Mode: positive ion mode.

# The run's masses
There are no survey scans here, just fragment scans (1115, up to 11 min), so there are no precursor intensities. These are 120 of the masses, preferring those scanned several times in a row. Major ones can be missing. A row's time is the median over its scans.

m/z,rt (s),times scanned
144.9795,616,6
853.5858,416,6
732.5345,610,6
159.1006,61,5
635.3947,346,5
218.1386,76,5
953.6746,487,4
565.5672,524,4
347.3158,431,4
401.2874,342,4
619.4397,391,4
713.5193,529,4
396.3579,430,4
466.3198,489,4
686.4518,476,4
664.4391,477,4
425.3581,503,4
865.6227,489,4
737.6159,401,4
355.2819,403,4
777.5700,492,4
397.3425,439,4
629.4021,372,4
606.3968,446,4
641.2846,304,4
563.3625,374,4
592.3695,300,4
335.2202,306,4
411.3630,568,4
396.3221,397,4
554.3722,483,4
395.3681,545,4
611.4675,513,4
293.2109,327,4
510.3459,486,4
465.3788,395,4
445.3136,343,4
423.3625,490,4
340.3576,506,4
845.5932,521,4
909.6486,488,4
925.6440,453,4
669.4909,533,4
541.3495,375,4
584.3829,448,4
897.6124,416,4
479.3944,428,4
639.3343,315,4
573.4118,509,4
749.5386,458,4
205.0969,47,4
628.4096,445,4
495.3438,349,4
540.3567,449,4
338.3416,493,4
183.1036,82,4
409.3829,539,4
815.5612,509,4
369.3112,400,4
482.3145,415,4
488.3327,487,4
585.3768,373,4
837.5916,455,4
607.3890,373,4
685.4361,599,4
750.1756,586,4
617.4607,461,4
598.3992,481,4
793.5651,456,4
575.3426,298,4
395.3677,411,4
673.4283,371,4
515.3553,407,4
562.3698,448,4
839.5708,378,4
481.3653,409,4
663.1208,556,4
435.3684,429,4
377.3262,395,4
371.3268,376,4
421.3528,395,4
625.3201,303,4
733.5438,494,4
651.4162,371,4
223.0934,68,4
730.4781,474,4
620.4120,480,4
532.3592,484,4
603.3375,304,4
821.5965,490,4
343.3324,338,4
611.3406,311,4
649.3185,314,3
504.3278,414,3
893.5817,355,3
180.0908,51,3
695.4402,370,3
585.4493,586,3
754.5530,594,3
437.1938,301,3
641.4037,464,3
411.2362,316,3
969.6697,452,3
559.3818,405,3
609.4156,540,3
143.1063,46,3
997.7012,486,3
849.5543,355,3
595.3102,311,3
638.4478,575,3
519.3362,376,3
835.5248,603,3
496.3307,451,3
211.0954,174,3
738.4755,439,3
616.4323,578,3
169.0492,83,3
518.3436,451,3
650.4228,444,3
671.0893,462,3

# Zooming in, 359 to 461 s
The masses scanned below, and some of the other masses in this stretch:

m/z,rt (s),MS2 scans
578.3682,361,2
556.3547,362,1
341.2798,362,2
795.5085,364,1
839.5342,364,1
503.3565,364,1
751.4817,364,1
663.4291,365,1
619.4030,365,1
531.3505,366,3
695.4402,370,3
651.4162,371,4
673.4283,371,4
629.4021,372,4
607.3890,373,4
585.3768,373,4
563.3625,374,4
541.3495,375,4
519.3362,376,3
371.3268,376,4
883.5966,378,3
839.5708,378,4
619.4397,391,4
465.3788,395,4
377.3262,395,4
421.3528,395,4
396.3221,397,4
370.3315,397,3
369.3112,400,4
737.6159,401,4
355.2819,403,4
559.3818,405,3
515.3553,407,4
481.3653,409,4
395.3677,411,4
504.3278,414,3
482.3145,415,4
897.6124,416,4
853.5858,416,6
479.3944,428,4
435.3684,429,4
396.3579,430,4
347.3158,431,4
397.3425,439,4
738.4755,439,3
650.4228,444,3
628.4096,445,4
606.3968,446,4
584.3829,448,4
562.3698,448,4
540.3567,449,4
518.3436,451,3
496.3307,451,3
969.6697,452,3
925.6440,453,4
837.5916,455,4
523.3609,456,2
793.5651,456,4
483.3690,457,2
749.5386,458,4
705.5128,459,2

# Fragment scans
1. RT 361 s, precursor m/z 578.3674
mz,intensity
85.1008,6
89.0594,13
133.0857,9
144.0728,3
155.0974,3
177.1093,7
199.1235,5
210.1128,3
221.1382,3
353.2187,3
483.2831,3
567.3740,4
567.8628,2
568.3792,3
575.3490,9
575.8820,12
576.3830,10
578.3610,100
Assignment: Low-mass fragments fit 133.0857 C6H13O3+, 89.0594 C4H9O2+, 85.1008 C6H13+. Possible markers: 133.0857 (polyethylene glycol unit), 89.0594 (polyethylene glycol unit).

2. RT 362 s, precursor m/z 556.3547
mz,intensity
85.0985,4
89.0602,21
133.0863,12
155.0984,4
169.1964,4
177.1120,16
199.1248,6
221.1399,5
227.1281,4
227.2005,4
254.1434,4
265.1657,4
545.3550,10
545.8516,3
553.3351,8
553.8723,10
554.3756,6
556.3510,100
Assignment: Low-mass fragments fit 133.0863 C6H13O3+, 89.0602 C4H9O2+. Possible markers: 133.0863 (polyethylene glycol unit), 89.0602 (polyethylene glycol unit).

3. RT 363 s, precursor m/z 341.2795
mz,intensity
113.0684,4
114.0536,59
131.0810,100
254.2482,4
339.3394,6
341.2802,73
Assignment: Likely formula C19H36N2O3 ([M+H]+, ion C19H37N2O3+). This scan alone may not settle the call. (p = 0.75).
Fragment ions: 131.0810 = C5H11N2O2+; 254.2482 = C16H32NO+ (loss of C3H5NO2); 341.2802 = C19H37N2O3+ (precursor)

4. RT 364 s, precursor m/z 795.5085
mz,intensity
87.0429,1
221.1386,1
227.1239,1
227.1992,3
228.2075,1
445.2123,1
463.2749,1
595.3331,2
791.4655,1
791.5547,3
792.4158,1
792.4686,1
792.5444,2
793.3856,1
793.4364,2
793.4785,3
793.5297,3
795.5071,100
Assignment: The ion is C38H76NaO15+. Another ion of the same compound would help confirm this.

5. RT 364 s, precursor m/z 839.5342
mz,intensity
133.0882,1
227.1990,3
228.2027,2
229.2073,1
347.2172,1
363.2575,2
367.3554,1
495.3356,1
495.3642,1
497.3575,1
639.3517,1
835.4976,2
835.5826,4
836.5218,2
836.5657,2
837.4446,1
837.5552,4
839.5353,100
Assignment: Best ion formula, uncertain: C40H80NaO16+. Another ion of the same compound would help confirm this.

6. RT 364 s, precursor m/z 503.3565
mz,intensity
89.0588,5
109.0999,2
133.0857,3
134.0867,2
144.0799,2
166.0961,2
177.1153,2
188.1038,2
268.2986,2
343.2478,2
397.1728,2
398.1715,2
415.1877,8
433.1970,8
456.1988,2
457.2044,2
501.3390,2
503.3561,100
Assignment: Best ion formula, uncertain: C25H52NaO8+. Another ion of the same compound would help confirm this.

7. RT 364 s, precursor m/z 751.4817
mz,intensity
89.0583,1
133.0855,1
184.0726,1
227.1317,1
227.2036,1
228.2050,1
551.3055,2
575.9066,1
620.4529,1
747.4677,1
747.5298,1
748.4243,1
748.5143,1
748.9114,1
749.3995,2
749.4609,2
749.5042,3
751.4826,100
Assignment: Best ion formula, uncertain: C36H72NaO14+. This scan alone may not settle the call.

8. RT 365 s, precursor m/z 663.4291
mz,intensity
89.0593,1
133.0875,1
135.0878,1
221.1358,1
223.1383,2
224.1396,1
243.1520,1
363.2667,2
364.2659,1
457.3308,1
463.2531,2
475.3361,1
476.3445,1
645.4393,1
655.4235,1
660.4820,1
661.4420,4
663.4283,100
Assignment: Best ion formula, uncertain: C32H64NaO12+. Another ion of the same compound would help confirm this.

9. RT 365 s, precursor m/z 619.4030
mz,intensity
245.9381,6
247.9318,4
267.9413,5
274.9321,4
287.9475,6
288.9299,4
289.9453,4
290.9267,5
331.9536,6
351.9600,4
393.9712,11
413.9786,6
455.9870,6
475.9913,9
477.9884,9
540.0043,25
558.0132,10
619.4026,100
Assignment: Best ion formula, uncertain: C30H60NaO11+. This scan alone may not settle the call.

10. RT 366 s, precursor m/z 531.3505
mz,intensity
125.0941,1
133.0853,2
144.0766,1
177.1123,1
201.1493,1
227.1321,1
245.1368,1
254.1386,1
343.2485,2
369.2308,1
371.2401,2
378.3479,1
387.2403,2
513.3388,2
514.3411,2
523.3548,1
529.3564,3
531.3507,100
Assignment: Best ion formula, uncertain: C26H52NaO9+. Another ion of the same compound would help confirm this.

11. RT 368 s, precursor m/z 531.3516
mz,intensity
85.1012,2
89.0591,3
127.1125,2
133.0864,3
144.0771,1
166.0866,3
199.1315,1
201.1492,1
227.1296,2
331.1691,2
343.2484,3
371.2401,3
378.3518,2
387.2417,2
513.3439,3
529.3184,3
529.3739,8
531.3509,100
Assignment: Low-mass fragments fit 166.0866 C9H12NO2+, 133.0864 C6H13O3+, 89.0591 C4H9O2+, 85.1012 C6H13+. Possible markers: 133.0864 (polyethylene glycol unit), 89.0591 (polyethylene glycol unit).

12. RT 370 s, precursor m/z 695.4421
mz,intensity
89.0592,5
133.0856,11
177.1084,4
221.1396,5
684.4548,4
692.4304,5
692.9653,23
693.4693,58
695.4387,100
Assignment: Low-mass fragments fit 133.0856 C6H13O3+, 89.0592 C4H9O2+. Possible markers: 133.0856 (polyethylene glycol unit).

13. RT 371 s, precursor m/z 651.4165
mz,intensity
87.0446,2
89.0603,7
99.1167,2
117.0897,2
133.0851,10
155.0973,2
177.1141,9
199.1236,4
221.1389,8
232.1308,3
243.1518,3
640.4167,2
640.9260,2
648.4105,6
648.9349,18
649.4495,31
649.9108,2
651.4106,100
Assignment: Low-mass fragments fit 99.1167 C7H15+, 87.0446 C4H7O2+.

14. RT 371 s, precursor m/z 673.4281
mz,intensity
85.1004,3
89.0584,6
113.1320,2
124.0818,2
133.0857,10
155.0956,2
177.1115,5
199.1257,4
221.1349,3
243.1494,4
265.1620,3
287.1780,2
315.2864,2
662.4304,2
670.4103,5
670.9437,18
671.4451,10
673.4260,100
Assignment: Low-mass fragments fit 133.0857 C6H13O3+, 113.1320 C8H17+, 85.1004 C6H13+. Possible markers: 133.0857 (polyethylene glycol unit).

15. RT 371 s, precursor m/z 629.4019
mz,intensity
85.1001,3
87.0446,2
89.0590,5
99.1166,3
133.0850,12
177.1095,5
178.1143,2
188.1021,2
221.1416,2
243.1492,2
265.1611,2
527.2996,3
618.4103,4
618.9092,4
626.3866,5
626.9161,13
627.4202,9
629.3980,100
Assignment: Low-mass fragments fit 99.1166 C7H15+, 89.0590 C4H9O2+, 87.0446 C4H7O2+. Possible markers: 89.0590 (polyethylene glycol unit).

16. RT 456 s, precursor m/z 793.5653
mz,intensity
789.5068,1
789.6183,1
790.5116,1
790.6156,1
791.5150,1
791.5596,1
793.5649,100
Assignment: Best ion formula, uncertain: C40H82NaO13+. Another ion of the same compound would help confirm this.

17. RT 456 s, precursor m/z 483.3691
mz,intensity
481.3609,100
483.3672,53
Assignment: Best ion formula, uncertain: C28H51O6+. This scan alone may not settle the call. Some main peaks are unassigned, so the spectrum may be mixed.

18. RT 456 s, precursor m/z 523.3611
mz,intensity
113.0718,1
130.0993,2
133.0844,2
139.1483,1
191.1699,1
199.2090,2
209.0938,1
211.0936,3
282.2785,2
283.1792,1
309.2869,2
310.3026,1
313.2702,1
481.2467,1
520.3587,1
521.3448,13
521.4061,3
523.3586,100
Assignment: Best ion formula, uncertain: C28H52NaO7+. This scan alone may not settle the call.

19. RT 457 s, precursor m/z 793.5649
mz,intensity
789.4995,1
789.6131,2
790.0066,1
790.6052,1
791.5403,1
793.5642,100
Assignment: Best ion formula, uncertain: C40H82NaO13+. Another ion of the same compound would help confirm this.

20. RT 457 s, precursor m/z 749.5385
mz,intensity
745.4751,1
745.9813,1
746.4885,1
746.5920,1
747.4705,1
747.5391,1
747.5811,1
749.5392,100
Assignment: Best ion formula, uncertain: C38H78NaO12+. Another ion of the same compound would help confirm this.

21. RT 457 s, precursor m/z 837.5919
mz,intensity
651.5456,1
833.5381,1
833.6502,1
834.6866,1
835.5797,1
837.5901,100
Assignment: Best ion formula, uncertain: C42H86NaO14+. Another ion of the same compound would help confirm this.

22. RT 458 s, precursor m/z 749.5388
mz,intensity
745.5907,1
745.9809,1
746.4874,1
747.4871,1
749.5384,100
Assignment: Best ion formula, uncertain: C38H78NaO12+. Another ion of the same compound would help confirm this.

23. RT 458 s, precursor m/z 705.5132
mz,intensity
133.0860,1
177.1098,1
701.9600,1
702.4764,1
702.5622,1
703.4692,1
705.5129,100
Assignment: Best ion formula, uncertain: C36H74NaO11+. Another ion of the same compound would help confirm this.

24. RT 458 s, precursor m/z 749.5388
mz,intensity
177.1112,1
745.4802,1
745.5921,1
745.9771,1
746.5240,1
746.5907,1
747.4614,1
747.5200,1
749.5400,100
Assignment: Best ion formula, uncertain: C38H78NaO12+. Another ion of the same compound would help confirm this.

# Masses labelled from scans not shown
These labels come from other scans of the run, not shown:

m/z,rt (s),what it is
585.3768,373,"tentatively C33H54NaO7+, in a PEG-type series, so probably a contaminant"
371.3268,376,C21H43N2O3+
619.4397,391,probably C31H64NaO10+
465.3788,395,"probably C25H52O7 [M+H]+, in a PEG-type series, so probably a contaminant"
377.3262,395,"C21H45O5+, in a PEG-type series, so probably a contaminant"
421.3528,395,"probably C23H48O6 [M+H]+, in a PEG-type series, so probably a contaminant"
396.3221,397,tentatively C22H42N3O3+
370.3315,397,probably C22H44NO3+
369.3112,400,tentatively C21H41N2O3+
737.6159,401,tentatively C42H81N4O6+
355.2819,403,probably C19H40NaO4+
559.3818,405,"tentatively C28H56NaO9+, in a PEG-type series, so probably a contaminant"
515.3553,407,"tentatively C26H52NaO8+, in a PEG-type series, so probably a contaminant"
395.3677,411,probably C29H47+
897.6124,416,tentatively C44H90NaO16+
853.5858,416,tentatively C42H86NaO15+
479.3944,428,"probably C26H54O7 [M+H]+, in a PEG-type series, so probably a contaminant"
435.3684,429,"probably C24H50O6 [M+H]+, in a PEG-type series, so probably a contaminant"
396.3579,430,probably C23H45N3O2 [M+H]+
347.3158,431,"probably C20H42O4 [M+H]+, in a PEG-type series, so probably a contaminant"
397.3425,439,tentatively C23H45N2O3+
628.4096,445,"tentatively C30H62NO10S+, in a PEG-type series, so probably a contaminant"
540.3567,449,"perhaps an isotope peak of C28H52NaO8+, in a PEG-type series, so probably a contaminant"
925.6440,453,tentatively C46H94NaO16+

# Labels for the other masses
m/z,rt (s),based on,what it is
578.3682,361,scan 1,unlabelled
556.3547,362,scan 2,unlabelled
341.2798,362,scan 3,probably C19H36N2O3 [M+H]+
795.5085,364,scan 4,"probably C38H76NaO15+, in a PEG-type series, so probably a contaminant"
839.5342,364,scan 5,"tentatively C40H80NaO16+, in a PEG-type series, so probably a contaminant"
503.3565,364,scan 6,tentatively C25H52NaO8+
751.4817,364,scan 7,"tentatively C36H72NaO14+, in a PEG-type series, so probably a contaminant"
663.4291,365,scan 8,"tentatively C32H64NaO12+, in a PEG-type series, so probably a contaminant"
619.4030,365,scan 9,"tentatively C30H60NaO11+, in a PEG-type series, so probably a contaminant"
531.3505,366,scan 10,"tentatively C26H52NaO9+, in a PEG-type series, so probably a contaminant"
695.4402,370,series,"probably an ethoxylated polymer, one of a series 44.026 Da apart in neutral mass"
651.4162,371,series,"probably an ethoxylated polymer, one of a series 44.026 Da apart in neutral mass"
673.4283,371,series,"probably an ethoxylated polymer, one of a series 44.026 Da apart in neutral mass"
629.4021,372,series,"probably an ethoxylated polymer, one of a series 44.026 Da apart in neutral mass"
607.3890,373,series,"probably an ethoxylated polymer, one of a series 44.026 Da apart in neutral mass"
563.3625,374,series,"probably an ethoxylated polymer, one of a series 44.026 Da apart in neutral mass"
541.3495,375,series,"probably an ethoxylated polymer, one of a series 44.026 Da apart in neutral mass"
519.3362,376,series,"probably an ethoxylated polymer, one of a series 44.026 Da apart in neutral mass"
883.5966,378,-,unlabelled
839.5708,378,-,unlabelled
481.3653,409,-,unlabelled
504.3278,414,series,"probably an ethoxylated polymer, one of a series 44.026 Da apart in neutral mass"
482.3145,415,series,"probably an ethoxylated polymer, one of a series 44.026 Da apart in neutral mass"
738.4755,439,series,"probably an ethoxylated polymer, one of a series 44.026 Da apart in neutral mass"
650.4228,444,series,"probably an ethoxylated polymer, one of a series 44.026 Da apart in neutral mass"
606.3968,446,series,"probably an ethoxylated polymer, one of a series 44.026 Da apart in neutral mass"
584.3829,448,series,"probably an ethoxylated polymer, one of a series 44.026 Da apart in neutral mass"
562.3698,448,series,"probably an ethoxylated polymer, one of a series 44.026 Da apart in neutral mass"
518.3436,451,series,"probably an ethoxylated polymer, one of a series 44.026 Da apart in neutral mass"
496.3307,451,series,"probably an ethoxylated polymer, one of a series 44.026 Da apart in neutral mass"
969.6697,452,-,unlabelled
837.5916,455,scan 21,tentatively C42H86NaO14+
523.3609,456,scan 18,tentatively C28H52NaO7+
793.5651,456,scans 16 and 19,tentatively C40H82NaO13+
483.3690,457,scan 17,tentatively C28H51O6+ (the spectrum may be mixed)
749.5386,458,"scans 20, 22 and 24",tentatively C38H78NaO12+
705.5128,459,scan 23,tentatively C36H74NaO11+